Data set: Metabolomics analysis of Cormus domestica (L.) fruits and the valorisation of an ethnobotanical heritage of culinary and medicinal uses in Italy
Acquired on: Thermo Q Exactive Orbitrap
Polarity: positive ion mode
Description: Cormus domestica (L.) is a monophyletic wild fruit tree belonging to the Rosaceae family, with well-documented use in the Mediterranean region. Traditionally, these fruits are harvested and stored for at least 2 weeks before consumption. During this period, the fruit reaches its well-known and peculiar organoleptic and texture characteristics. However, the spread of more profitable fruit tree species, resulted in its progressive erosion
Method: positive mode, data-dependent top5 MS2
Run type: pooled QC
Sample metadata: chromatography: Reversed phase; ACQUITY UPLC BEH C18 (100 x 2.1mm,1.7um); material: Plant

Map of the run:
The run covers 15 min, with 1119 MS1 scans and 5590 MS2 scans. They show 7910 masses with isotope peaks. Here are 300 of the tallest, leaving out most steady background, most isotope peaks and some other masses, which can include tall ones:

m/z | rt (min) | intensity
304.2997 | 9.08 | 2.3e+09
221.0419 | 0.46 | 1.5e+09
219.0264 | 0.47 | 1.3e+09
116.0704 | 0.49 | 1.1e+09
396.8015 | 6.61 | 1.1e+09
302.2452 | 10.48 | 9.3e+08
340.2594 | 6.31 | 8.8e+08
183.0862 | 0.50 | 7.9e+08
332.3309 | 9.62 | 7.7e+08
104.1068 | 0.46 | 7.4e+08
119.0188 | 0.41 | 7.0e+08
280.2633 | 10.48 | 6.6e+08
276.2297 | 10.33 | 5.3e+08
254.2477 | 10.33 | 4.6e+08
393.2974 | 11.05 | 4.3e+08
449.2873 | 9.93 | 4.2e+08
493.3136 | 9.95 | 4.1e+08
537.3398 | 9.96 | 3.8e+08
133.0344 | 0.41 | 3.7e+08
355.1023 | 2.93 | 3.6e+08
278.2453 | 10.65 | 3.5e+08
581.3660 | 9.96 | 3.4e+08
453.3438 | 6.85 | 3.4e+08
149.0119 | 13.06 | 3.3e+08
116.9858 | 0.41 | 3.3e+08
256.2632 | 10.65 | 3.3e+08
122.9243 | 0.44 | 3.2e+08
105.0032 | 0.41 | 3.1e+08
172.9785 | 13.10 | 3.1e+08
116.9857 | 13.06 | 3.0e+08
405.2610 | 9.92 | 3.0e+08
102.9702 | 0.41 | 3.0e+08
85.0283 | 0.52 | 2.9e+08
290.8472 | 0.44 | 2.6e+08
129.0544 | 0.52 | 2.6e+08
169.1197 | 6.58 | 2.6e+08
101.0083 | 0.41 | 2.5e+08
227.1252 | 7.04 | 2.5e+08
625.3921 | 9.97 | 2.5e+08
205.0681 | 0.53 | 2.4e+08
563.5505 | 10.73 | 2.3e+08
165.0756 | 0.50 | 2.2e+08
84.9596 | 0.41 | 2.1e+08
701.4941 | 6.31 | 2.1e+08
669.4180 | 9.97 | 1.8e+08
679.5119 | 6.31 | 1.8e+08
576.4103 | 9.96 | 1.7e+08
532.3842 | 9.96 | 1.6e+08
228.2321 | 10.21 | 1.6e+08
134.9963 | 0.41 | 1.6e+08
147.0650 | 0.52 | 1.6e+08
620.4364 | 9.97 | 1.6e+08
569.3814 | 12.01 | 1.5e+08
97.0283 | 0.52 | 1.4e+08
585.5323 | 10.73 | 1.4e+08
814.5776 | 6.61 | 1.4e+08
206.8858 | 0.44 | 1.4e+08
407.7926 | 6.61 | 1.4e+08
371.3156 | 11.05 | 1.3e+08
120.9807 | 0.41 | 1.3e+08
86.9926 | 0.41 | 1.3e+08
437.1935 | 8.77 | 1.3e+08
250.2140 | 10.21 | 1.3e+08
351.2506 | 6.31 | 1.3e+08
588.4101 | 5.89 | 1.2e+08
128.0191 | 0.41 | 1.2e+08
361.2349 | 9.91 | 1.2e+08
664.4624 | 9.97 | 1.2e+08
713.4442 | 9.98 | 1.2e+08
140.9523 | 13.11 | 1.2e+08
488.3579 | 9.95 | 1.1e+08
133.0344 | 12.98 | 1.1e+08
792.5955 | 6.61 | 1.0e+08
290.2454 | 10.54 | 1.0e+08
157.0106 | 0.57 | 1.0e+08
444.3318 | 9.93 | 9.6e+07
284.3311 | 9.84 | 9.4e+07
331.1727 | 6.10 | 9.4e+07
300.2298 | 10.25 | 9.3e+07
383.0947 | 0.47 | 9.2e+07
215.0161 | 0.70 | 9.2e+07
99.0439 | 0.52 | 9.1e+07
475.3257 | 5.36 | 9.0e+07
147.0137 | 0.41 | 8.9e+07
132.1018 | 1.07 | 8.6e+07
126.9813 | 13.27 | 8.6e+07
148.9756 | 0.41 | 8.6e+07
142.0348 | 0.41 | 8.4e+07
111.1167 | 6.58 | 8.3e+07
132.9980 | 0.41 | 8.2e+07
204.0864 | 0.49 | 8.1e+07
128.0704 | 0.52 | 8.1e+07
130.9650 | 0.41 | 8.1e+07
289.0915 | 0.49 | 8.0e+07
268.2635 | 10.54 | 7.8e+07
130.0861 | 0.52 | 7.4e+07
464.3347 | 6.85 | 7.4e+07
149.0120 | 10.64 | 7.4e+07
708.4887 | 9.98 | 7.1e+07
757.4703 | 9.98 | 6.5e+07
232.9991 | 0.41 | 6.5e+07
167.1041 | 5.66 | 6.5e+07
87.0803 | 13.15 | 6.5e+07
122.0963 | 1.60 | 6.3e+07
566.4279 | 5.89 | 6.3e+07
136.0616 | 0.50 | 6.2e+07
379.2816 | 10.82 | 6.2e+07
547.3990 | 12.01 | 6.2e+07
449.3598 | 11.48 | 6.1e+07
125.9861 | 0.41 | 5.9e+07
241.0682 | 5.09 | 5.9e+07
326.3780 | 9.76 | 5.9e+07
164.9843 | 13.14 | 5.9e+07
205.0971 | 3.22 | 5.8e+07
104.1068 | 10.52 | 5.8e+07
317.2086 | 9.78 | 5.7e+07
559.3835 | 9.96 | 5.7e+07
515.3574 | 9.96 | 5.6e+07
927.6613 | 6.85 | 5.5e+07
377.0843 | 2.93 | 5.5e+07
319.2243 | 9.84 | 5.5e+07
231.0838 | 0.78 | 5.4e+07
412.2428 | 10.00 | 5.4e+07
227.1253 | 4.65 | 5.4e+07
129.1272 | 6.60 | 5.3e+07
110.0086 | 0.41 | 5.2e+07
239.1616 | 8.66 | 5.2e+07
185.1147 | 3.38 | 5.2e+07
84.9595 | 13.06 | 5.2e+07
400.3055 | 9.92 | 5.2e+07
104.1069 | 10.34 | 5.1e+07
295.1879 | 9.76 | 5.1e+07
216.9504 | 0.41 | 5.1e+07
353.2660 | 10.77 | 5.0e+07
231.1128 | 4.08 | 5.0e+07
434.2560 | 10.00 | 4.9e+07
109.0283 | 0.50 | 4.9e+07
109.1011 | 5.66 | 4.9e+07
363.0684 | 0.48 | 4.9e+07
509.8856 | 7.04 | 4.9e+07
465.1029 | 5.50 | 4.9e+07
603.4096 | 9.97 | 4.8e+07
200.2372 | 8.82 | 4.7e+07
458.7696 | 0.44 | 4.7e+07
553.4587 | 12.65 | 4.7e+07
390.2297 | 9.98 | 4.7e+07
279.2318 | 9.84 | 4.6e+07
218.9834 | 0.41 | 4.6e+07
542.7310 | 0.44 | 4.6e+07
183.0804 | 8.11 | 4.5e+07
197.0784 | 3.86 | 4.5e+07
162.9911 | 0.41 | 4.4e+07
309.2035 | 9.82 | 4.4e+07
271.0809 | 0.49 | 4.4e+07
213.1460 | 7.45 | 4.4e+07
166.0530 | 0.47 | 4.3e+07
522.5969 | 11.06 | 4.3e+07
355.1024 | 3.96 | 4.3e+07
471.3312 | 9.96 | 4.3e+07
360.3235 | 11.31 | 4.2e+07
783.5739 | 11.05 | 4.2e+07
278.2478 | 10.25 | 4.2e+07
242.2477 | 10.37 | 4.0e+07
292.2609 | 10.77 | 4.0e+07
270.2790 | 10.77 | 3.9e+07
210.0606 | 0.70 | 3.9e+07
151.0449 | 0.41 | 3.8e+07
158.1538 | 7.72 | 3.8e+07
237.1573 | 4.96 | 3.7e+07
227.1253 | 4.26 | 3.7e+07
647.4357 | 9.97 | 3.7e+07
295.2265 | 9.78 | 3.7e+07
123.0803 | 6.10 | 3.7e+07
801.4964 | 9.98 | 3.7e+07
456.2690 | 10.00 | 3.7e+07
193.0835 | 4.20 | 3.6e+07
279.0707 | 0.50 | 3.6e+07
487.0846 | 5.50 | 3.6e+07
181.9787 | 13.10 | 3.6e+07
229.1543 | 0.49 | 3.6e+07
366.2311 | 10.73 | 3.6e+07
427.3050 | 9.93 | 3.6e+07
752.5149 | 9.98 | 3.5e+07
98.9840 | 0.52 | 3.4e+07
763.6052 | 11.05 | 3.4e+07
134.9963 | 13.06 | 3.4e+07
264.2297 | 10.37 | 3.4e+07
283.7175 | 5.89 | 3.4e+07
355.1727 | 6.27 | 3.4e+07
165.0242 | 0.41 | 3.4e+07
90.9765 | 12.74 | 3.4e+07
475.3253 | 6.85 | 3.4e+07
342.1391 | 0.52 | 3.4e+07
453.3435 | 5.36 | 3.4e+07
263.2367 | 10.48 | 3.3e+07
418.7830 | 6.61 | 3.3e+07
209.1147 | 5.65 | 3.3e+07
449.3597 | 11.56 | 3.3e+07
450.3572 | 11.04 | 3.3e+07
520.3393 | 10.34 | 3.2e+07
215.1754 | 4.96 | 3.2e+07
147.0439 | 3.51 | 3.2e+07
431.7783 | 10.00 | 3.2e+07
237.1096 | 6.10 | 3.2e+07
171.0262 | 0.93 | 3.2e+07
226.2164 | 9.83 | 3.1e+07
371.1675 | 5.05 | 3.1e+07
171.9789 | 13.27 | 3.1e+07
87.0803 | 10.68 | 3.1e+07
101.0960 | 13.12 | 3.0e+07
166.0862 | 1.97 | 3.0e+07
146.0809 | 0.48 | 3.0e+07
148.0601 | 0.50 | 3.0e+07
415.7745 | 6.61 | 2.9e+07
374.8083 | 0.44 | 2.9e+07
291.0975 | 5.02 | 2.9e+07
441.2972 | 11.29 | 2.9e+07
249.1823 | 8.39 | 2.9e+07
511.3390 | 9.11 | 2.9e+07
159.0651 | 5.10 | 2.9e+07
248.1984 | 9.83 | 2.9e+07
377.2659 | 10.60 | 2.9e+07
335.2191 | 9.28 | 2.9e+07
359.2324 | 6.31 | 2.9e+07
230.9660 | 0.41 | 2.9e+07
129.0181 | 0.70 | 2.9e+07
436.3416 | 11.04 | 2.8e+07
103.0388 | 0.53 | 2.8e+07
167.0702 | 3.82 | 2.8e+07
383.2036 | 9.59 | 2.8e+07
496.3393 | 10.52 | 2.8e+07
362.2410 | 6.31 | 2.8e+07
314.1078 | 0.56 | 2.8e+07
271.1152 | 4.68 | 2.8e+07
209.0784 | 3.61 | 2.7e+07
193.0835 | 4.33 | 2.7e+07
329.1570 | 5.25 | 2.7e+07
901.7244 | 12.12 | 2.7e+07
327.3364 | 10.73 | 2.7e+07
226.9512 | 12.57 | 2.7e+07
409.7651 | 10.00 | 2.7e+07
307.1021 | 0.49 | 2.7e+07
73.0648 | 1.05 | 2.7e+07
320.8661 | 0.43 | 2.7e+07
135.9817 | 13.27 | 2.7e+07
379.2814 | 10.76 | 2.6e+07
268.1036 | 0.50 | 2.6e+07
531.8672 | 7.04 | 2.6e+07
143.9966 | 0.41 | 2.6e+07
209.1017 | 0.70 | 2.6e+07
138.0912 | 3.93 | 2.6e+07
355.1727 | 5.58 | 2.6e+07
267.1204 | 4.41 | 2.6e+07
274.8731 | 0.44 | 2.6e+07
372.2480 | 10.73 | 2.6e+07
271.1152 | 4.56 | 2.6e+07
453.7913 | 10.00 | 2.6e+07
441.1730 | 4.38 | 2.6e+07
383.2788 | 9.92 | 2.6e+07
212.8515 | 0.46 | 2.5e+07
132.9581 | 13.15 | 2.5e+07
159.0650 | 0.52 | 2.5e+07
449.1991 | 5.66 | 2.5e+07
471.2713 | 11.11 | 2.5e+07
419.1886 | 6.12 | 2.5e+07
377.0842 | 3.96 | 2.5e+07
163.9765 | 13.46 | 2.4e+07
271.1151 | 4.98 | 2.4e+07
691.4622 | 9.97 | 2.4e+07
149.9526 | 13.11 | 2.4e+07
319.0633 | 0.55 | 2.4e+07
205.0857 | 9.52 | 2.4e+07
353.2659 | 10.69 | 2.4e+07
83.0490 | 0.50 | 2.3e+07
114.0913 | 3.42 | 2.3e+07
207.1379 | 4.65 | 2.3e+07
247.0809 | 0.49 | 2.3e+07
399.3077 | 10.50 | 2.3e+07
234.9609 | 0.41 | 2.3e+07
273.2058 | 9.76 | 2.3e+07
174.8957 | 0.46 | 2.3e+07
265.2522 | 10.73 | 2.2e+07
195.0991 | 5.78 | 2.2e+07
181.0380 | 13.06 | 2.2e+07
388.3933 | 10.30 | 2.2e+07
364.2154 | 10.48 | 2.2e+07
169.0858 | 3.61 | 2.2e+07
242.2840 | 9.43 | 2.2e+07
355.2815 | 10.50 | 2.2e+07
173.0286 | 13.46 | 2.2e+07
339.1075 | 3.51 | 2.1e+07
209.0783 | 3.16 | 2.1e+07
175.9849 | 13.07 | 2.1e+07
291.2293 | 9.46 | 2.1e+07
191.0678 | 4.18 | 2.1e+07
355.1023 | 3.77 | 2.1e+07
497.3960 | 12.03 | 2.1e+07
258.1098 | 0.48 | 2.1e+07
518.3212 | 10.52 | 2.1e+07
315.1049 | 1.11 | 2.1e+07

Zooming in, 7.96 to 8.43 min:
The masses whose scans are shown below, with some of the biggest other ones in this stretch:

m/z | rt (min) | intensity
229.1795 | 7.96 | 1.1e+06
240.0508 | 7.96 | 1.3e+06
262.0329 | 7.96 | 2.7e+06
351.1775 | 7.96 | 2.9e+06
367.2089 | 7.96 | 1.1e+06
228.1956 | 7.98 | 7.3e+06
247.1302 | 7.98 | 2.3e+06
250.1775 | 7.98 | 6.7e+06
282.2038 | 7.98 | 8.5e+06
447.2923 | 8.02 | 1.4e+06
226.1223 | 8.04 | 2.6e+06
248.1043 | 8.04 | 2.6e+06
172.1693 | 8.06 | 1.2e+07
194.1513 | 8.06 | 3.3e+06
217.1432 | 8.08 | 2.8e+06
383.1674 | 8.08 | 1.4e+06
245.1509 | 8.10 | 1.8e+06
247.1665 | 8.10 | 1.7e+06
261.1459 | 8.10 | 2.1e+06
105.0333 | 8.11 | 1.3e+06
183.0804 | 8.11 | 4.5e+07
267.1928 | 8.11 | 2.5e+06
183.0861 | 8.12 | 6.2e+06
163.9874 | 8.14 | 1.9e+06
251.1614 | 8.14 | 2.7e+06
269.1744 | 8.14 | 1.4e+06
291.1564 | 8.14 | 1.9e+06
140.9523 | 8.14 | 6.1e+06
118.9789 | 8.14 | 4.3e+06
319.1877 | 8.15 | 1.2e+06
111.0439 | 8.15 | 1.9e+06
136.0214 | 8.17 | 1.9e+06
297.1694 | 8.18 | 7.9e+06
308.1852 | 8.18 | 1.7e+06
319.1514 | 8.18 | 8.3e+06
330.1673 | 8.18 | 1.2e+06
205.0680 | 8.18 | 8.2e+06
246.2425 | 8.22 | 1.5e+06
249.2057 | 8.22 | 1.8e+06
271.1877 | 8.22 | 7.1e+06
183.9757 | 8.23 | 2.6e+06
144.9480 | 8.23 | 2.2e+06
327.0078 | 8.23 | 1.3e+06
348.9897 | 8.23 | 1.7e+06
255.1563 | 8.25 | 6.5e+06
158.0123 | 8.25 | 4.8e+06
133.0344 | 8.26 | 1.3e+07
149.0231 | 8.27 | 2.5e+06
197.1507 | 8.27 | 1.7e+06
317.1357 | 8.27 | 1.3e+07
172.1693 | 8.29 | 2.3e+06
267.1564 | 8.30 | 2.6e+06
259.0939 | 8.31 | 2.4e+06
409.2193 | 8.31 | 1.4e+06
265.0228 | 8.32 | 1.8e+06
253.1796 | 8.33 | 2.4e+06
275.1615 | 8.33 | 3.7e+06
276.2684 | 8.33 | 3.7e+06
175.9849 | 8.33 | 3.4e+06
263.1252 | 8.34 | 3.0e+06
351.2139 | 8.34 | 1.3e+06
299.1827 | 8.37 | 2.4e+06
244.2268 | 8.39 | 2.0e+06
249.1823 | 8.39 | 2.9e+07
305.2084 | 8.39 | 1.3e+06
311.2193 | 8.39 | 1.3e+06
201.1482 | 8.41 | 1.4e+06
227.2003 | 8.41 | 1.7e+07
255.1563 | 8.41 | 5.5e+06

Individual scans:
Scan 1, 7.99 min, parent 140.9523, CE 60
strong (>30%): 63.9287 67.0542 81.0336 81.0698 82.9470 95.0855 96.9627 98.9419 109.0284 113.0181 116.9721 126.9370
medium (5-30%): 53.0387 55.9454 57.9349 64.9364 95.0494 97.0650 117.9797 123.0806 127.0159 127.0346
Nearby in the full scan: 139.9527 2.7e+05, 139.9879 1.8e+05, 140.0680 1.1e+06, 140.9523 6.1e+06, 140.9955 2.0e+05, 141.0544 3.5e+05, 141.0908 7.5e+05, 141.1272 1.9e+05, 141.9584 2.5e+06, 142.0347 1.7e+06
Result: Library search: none. No confident formula. Precursor loses C2H2O to 98.9419, CO2 to 96.9627.

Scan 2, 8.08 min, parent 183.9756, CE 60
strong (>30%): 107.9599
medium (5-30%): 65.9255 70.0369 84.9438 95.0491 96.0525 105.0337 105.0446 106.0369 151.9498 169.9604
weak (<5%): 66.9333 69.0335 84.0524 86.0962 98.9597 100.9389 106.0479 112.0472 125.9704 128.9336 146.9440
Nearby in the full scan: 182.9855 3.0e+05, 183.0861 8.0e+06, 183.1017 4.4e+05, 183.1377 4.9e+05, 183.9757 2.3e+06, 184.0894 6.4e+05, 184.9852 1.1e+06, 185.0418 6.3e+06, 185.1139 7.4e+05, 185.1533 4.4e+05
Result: Likely inorganic or metal-containing ion.

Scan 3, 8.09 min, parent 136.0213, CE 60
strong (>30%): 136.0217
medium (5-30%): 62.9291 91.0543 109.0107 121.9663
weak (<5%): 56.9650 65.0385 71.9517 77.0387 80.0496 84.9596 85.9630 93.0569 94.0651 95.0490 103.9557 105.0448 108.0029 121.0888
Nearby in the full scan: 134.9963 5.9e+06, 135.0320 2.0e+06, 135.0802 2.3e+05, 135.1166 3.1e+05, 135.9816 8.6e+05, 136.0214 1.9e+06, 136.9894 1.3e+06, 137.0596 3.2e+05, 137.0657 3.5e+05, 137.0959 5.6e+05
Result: Tentative composition C7H6NS+. The spectrum may be mixed.

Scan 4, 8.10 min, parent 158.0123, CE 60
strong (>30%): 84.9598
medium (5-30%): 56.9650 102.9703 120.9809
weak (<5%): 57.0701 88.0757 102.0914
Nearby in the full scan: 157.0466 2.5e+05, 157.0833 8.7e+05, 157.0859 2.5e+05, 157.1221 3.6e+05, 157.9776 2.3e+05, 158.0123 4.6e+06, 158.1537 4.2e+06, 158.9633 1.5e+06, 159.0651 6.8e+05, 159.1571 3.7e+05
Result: Likely inorganic or metal-containing ion. The spectrum may be mixed.

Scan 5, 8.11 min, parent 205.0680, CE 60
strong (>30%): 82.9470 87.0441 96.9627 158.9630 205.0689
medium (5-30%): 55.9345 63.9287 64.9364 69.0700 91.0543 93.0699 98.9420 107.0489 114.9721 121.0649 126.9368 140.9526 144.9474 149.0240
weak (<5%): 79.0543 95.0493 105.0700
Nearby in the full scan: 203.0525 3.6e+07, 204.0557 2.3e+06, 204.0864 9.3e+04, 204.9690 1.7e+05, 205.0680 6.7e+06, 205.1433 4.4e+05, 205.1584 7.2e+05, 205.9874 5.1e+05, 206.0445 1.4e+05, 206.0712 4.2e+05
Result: Tentative composition C6H14NaO6+. This scan alone may not settle the call. Some main peaks are unassigned, so the spectrum may be mixed.

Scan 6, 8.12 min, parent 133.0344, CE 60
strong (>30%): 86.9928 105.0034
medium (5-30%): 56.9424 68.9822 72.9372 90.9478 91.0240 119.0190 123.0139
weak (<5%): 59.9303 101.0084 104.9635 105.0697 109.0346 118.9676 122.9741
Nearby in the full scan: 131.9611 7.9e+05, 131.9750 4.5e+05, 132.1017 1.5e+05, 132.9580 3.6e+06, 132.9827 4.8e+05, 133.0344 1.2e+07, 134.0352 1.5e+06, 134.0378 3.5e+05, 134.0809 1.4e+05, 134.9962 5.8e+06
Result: Probably not a sample metabolite as such: magnesium adduct ion, MgC3H9O4+.

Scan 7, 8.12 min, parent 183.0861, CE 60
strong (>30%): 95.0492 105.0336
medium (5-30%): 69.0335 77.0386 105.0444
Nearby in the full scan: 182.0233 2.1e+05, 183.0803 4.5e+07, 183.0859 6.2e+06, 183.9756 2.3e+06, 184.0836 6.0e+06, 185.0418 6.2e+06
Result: Tentative composition C6H15O6+. Some main peaks are unassigned, so the spectrum may be mixed. The spectrum may be mixed.

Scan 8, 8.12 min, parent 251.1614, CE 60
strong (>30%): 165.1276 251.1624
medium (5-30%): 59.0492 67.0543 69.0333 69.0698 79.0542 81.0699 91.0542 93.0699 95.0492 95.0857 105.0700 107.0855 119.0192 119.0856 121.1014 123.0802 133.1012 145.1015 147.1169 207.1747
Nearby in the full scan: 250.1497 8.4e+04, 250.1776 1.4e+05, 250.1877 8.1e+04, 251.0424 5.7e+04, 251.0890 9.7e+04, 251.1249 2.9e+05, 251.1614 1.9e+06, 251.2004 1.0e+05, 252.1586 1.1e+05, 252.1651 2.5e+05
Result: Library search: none. Candidate ion formulas, none certain: C13H24NaO3+, score 0.12. By mass alone: 95.0857 C7H11+, 81.0699 C6H9+, 69.0698 C5H9+, 69.0333 C4H5O+, 67.0543 C5H7+, 59.0492 C3H7O+.

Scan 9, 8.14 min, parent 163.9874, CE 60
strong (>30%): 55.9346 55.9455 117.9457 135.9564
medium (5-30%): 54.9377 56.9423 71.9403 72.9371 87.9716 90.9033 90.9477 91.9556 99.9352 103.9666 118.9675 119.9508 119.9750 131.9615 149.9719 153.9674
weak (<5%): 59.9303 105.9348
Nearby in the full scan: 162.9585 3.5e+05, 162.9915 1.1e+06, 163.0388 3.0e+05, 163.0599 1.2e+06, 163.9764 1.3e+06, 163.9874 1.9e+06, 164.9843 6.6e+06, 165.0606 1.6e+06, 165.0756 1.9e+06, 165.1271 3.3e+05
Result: Likely inorganic or metal-containing ion.

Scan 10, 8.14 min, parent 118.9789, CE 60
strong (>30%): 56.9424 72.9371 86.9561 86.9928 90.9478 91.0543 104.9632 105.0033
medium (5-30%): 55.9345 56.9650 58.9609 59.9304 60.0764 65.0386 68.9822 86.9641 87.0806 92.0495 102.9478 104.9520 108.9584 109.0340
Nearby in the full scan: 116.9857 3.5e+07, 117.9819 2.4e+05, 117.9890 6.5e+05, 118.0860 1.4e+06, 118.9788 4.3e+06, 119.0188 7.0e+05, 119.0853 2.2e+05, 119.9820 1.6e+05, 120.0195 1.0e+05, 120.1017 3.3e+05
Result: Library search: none. No confident formula. Precursor loses C2H4 to 90.9478, C2H6O to 72.9371.

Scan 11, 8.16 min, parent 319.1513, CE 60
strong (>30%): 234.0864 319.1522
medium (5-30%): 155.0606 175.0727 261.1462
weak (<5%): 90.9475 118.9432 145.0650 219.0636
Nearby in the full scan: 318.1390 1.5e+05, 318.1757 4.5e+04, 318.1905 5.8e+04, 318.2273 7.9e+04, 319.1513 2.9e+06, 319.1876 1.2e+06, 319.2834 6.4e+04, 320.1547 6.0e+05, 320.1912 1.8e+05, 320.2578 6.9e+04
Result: C16H24NaO5+; most likely C16H24O5 as [M+Na]+. No structure assigned.
Peaks: 175.0727: C9H12NaO2+ (C7H12O3 lost) | 219.0636: C10H12NaO4+ (C6H12O lost) | 234.0864: C11H15NaO4+• | 261.1462: C14H22NaO3+ (C2H2O2 lost) | 319.1522: precursor

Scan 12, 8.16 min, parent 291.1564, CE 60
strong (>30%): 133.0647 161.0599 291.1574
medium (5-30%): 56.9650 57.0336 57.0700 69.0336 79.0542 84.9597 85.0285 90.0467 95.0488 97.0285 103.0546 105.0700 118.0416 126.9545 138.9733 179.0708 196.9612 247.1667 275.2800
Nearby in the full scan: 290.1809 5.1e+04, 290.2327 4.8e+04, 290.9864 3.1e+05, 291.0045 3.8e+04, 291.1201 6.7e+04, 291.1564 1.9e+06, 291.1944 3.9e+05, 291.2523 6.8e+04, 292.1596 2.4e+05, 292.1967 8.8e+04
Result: Tentative composition C15H24NaO4+. The call may need more than this one scan.
Peaks: 57.0336: C3H5O+ | 57.0700: C4H9+ | 69.0336: C4H5O+ | 79.0542: C6H7+ | 85.0285: C4H5O2+ | 95.0488: C6H7O+ (C9H17NaO3 lost) | 97.0285: C5H5O2+ (C10H19NaO2 lost) | 103.0546: C8H7+ | 105.0700: C8H9+ (C7H15NaO4 lost) | 118.0416: C8H6O+• | 133.0647: C9H9O+ | 179.0708: C10H11O3+ | 247.1667: C14H24NaO2+ (CO2 lost) | 291.1574: precursor

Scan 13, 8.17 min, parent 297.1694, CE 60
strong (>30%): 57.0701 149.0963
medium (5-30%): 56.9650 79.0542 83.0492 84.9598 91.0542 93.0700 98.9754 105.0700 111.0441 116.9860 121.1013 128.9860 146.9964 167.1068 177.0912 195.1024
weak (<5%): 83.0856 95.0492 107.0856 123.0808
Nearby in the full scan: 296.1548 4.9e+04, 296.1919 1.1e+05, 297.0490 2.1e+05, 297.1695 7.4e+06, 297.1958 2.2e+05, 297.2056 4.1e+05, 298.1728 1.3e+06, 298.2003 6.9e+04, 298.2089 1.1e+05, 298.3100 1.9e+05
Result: Comes out with scan 11, and together they fit one molecule, C16H24O5, as [M+Na]+ there and [M+H]+ here. So this ion is probably C16H25O5+.
Peaks: 57.0701: C4H9+ | 79.0542: C6H7+ | 83.0492: C5H7O+ | 83.0856: C6H11+ | 91.0542: C7H7+ | 93.0700: C7H9+ | 95.0492: C6H7O+ | 105.0700: C8H9+ (C8H16O5 lost) | 107.0856: C8H11+ (C8H14O5 lost) | 111.0441: C6H7O2+ (C10H18O3 lost) | 121.1013: C9H13+ (C7H12O5 lost) | 149.0963: C10H13O+ (C6H12O4 lost) | 167.1068: C10H15O2+ (C6H10O3 lost) | 177.0912: C11H13O2+ (C5H12O3 lost) | 195.1024: C11H15O3+ (C5H10O2 lost)

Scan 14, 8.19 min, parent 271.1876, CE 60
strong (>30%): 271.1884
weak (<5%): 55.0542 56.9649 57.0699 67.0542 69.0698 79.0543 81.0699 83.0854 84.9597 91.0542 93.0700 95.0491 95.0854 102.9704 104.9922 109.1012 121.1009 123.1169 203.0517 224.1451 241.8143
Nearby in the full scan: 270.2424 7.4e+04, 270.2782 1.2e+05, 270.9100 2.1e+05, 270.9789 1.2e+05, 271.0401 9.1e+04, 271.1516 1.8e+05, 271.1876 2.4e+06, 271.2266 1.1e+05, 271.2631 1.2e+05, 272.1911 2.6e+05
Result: C13H28NaO4+; most likely C13H28O4 as [M+Na]+. No structure assigned. Likely class: Organooxygen compounds. Another ion of the same compound would help confirm this.
Peaks: 55.0542: C4H7+ | 57.0699: C4H9+ | 67.0542: C5H7+ | 69.0698: C5H9+ | 79.0543: C6H7+ | 81.0699: C6H9+ | 83.0854: C6H11+ | 91.0542: C7H7+ | 93.0700: C7H9+ | 95.0491: C6H7O+ | 95.0854: C7H11+ | 109.1012: C8H13+ | 121.1009: C9H13+ | 123.1169: C9H15+ | 271.1884: precursor

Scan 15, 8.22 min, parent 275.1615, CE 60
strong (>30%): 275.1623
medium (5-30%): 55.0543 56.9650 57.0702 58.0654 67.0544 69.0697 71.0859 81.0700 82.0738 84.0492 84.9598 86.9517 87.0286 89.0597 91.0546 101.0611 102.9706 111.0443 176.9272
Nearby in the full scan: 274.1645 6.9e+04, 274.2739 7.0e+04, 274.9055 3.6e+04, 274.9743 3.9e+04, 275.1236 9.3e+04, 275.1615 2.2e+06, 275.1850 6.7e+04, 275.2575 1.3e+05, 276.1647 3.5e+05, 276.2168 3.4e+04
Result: Ion formula C15H24NaO3+; adduct and structure open. Another ion of the same compound would help confirm this.

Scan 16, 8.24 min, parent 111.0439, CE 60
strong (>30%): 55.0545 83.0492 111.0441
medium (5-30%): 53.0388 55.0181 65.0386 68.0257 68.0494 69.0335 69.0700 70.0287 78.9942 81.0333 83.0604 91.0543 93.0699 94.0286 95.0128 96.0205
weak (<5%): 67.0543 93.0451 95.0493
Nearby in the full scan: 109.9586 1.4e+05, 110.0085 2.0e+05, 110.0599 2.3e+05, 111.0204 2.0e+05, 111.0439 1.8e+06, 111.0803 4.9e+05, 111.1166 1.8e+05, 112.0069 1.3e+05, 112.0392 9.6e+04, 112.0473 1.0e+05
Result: C6H7O2+; most likely C6H6O2 as [M+H]+. No structure assigned.
Peaks: 53.0388: C4H5+ (C2H2O2 lost) | 55.0181: C3H3O+ (C3H4O lost) | 55.0545: C4H7+ (C2O2 lost) | 65.0386: C5H5+ (CH2O2 lost) | 67.0543: C5H7+ (CO2 lost) | 69.0335: C4H5O+ (C2H2O lost) | 81.0333: C5H5O+ (CH2O lost) | 83.0492: C5H7O+ (CO lost) | 95.0128: C5H3O2+ (CH4 lost) | 96.0205: C5H4O2+• | 111.0441: precursor
Possible structures for C6H6O2 [M+H]+ (probability): 2-Acetylfuran, CC(=O)c1ccco1 (0.06) | Hydroquinone, Oc1ccc(O)cc1 (0.06) | Resorcinol, Oc1cccc(O)c1 (0.06) | Catechol, Oc1ccccc1O (0.04) | something else (0.78)

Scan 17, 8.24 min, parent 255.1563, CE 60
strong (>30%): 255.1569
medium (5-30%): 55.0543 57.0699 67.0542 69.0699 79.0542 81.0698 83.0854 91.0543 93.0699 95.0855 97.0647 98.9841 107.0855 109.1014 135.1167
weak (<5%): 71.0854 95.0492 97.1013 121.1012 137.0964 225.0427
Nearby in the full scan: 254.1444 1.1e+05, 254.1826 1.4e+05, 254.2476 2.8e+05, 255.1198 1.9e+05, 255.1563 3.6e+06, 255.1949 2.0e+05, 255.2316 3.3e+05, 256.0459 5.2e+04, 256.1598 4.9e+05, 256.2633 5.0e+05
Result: C12H24NaO4+; most likely C12H24O4 as [M+Na]+. No structure assigned.
Peaks: 55.0543: C4H7+ | 57.0699: C4H9+ (C8H15NaO4 lost) | 67.0542: C5H7+ | 69.0699: C5H9+ (C7H15NaO4 lost) | 71.0854: C5H11+ (C7H13NaO4 lost) | 79.0542: C6H7+ | 81.0698: C6H9+ | 83.0854: C6H11+ (C6H13NaO4 lost) | 91.0543: C7H7+ | 93.0699: C7H9+ | 95.0492: C6H7O+ | 95.0855: C7H11+ | 97.0647: C6H9O+ | 97.1013: C7H13+ (C5H11NaO4 lost) | 107.0855: C8H11+ | 109.1014: C8H13+ | 121.1012: C9H13+ | 135.1167: C10H15+ | 137.0964: C9H13O+ | 255.1569: precursor

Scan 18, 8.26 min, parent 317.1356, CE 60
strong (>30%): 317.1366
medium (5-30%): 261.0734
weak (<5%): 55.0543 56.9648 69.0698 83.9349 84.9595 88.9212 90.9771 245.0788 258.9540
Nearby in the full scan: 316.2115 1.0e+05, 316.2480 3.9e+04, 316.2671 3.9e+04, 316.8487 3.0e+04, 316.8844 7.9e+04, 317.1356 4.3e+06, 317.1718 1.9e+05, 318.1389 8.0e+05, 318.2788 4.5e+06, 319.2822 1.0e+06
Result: C16H22NaO5+; most likely C16H22O5 as [M+Na]+. No structure assigned.
Peaks: 55.0543: C4H7+ | 69.0698: C5H9+ | 245.0788: C12H14NaO4+ (C4H8O lost) | 261.0734: C12H14NaO5+ (C4H8 lost) | 317.1366: precursor

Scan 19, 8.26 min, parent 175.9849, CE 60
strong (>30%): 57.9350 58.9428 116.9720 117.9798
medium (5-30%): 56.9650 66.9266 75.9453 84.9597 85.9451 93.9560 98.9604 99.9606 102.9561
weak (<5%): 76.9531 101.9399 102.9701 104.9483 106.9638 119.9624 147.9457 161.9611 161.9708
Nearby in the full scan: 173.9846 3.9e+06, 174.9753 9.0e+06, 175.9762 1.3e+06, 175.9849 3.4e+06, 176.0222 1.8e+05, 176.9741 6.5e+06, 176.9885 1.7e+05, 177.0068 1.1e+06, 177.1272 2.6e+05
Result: Likely inorganic or metal-containing ion.

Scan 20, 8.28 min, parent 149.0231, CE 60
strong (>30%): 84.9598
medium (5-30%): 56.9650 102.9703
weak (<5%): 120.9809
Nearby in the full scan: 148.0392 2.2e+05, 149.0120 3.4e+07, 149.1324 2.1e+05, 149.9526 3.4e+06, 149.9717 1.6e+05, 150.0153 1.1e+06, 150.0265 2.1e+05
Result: Probably not a sample metabolite as such: calcium adduct ion, CaC2H9N2O3+. The spectrum may be mixed.

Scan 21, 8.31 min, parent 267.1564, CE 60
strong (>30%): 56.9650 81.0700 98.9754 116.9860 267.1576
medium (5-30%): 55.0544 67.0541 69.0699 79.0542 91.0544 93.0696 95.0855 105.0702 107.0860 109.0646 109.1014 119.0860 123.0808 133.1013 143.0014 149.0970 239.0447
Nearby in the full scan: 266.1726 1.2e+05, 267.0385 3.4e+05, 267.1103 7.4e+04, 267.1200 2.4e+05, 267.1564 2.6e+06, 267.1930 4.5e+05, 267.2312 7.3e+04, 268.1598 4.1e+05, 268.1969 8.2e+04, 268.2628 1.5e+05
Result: Tentative composition C13H24NaO4+.
Peaks: 55.0544: C4H7+ | 67.0541: C5H7+ | 69.0699: C5H9+ (C8H15NaO4 lost) | 79.0542: C6H7+ | 81.0700: C6H9+ (C7H15NaO4 lost) | 91.0544: C7H7+ | 93.0696: C7H9+ | 95.0855: C7H11+ (C6H13NaO4 lost) | 105.0702: C8H9+ | 107.0860: C8H11+ | 109.0646: C7H9O+ | 109.1014: C8H13+ (C5H11NaO4 lost) | 119.0860: C9H11+ | 123.0808: C8H11O+ | 133.1013: C10H13+ | 149.0970: C10H13O+ | 267.1576: precursor
Possible structures for C13H24O4 [M+Na]+ (probability): Brassylic acid, O=C(O)CCCCCCCCCCCC(=O)O (0.11) | something else (0.89)

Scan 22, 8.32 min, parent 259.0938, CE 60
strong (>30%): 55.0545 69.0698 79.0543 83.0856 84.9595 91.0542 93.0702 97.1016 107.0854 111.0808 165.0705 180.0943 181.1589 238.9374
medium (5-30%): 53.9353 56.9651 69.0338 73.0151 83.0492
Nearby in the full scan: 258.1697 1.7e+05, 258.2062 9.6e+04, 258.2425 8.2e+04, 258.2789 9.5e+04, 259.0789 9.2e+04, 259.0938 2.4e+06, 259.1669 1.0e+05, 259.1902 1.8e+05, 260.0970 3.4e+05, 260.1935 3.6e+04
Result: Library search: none. No confident formula. By mass alone: 111.0808 C7H11O+, 107.0854 C8H11+, 97.1016 C7H13+, 93.0702 C7H9+, 91.0542 C7H7+, 83.0856 C6H11+, 83.0492 C5H7O+, 79.0543 C6H7+, 69.0698 C5H9+, 69.0338 C4H5O+, 55.0545 C4H7+. Often a marker: 91.0542 (benzyl or tropylium); isomers are possible.

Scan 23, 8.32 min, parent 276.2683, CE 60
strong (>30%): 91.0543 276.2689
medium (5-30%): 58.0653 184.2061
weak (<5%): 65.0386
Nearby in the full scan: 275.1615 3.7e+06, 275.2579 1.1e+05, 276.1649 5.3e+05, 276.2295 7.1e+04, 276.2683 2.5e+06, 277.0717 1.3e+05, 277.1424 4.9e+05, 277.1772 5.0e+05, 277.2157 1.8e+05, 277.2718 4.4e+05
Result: Likely Benzyl-dimethyl-decylammonium, CCCCCCCCCC[N+](C)(C)Cc1ccccc1 or a close isomer (C19H34N, [M]+). Likely class: Benzene and substituted derivatives.
Peaks: 58.0653: C3H8N+ | 65.0386: C5H5+ | 91.0543: C7H7+ (C12H27N lost) | 184.2061: C12H26N+ (C7H8 lost) | 276.2689: precursor

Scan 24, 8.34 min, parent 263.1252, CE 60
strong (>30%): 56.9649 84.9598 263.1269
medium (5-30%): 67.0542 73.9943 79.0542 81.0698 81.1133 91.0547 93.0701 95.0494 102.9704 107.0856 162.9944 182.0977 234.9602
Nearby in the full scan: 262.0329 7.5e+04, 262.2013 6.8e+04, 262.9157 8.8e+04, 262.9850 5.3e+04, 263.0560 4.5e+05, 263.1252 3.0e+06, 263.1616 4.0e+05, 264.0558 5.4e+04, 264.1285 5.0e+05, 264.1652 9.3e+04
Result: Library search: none. No confident formula. By mass alone: 107.0856 C8H11+, 95.0494 C6H7O+, 93.0701 C7H9+, 91.0547 C7H7+, 81.0698 C6H9+, 79.0542 C6H7+, 67.0542 C5H7+.

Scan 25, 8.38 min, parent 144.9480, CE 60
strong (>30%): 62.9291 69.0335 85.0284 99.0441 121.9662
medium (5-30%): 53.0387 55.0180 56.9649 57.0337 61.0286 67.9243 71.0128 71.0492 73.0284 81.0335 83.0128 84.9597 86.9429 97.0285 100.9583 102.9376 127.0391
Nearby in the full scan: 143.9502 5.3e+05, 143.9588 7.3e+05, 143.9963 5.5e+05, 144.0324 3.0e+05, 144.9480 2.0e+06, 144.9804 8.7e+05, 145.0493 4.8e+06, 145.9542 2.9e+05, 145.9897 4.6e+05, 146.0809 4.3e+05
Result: Likely inorganic or metal-containing ion. This scan alone may not settle the call. The spectrum may be mixed.

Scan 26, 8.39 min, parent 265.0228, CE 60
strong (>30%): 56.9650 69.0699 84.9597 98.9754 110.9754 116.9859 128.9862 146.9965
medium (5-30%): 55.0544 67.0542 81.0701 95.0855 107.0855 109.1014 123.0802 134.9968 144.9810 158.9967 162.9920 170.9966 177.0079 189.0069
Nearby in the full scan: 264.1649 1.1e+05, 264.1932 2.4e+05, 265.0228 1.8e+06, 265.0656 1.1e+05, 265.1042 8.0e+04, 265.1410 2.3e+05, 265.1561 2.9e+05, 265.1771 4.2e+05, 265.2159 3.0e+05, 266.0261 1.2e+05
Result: Probably not a sample metabolite as such: calcium adduct ion, CaC7H13O8+.

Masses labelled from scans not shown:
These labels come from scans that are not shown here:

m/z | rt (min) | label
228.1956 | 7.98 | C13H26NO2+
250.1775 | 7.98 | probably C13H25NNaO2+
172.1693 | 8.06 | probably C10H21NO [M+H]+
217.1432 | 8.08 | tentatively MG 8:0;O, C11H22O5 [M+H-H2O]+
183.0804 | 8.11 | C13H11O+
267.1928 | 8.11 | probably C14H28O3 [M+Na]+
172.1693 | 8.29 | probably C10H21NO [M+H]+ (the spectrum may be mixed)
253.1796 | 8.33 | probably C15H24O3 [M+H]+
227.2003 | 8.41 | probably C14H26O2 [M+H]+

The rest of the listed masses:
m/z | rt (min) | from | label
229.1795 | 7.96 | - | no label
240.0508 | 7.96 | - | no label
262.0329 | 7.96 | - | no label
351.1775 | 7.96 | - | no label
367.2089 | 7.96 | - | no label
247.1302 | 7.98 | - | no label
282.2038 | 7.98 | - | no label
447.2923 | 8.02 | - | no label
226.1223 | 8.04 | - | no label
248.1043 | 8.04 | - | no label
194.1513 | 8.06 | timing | probably [M+Na]+ of the molecule that gives 172.1693 (C10H21NO)
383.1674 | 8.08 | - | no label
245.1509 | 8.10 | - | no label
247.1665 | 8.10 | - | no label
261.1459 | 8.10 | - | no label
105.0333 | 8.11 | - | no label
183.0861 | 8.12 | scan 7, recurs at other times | tentatively C6H15O6+ (the spectrum may be mixed) (perhaps background, or a peak's tail)
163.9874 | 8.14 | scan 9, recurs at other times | probably an inorganic or metal-containing ion (perhaps background, or a peak's tail)
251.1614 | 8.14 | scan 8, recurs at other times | no label (perhaps background, or a peak's tail)
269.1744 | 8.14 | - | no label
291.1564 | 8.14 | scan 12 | tentatively C15H24NaO4+
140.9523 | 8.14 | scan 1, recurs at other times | no label (perhaps background, or a peak's tail)
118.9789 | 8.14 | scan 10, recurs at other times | no label (perhaps background, or a peak's tail)
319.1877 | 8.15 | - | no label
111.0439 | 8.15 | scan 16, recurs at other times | probably C6H6O2 [M+H]+ (perhaps background, or a peak's tail)
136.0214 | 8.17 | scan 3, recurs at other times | tentatively C7H6NS+ (the spectrum may be mixed) (perhaps background, or a peak's tail)
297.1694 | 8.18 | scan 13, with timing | probably [M+H]+ of the molecule that gives 319.1514 (C16H24O5)
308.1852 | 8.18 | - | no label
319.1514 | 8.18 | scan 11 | probably C16H24O5 [M+Na]+
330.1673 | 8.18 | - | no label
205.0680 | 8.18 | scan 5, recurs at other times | tentatively C6H14NaO6+ (the spectrum may be mixed) (perhaps background, or a peak's tail)
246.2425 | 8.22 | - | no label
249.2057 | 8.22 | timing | probably [M+H]+ of the molecule that gives 271.1877 (C13H28O4)
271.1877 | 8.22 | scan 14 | probably C13H28O4 [M+Na]+
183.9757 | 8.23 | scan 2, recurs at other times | probably an inorganic or metal-containing ion (perhaps background, or a peak's tail)
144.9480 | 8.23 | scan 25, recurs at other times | probably an inorganic or metal-containing ion (perhaps background, or a peak's tail)
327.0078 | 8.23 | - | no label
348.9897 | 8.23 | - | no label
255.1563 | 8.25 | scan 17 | probably C12H24O4 [M+Na]+
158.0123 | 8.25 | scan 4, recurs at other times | probably an inorganic or metal-containing ion (perhaps background, or a peak's tail)
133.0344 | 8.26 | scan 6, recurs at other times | probably a magnesium adduct ion (perhaps background, or a peak's tail)
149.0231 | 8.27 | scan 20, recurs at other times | probably a calcium adduct ion (perhaps background, or a peak's tail)
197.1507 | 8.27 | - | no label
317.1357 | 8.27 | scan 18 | probably C16H22O5 [M+Na]+
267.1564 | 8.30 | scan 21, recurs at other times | tentatively C13H24NaO4+ (perhaps background, or a peak's tail)
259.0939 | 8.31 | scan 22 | no label
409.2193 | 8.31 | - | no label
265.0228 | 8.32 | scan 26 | probably a calcium adduct ion
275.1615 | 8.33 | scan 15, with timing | probably [M+Na]+ of the molecule that gives 253.1796 (C15H24O3)
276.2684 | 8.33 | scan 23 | likely Benzyl-dimethyl-decylammonium or an isomer, C19H34N [M]+, usually a lab contaminant
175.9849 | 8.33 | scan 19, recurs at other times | probably an inorganic or metal-containing ion (perhaps background, or a peak's tail)
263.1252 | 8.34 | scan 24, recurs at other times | no label (perhaps background, or a peak's tail)
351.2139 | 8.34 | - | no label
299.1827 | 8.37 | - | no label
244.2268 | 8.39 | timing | probably [M+NH4]+ of the molecule that gives 227.2003 (C14H26O2)
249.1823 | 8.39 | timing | probably [M+Na]+ of the molecule that gives 227.2003 (C14H26O2)
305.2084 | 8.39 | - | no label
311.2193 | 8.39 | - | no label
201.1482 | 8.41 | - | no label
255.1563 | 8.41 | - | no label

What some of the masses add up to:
- At 8.06 min, 2 masses probably come from one molecule, C10H21NO: 172.1693 [M+H]+ and 194.1513 [M+Na]+.
- At 8.18 min, 2 masses probably come from one molecule, C16H24O5: 319.1514 [M+Na]+ and 297.1694 [M+H]+.
- At 8.22 min, 2 masses probably come from one molecule, C13H28O4: 271.1877 [M+Na]+ and 249.2057 [M+H]+.
- At 8.33 min, 2 masses probably come from one molecule, C15H24O3: 253.1796 [M+H]+ and 275.1615 [M+Na]+.
- At 8.41 min, 3 masses probably come from one molecule, C14H26O2: 227.2003 [M+H]+, 249.1823 [M+Na]+ and 244.2268 [M+NH4]+.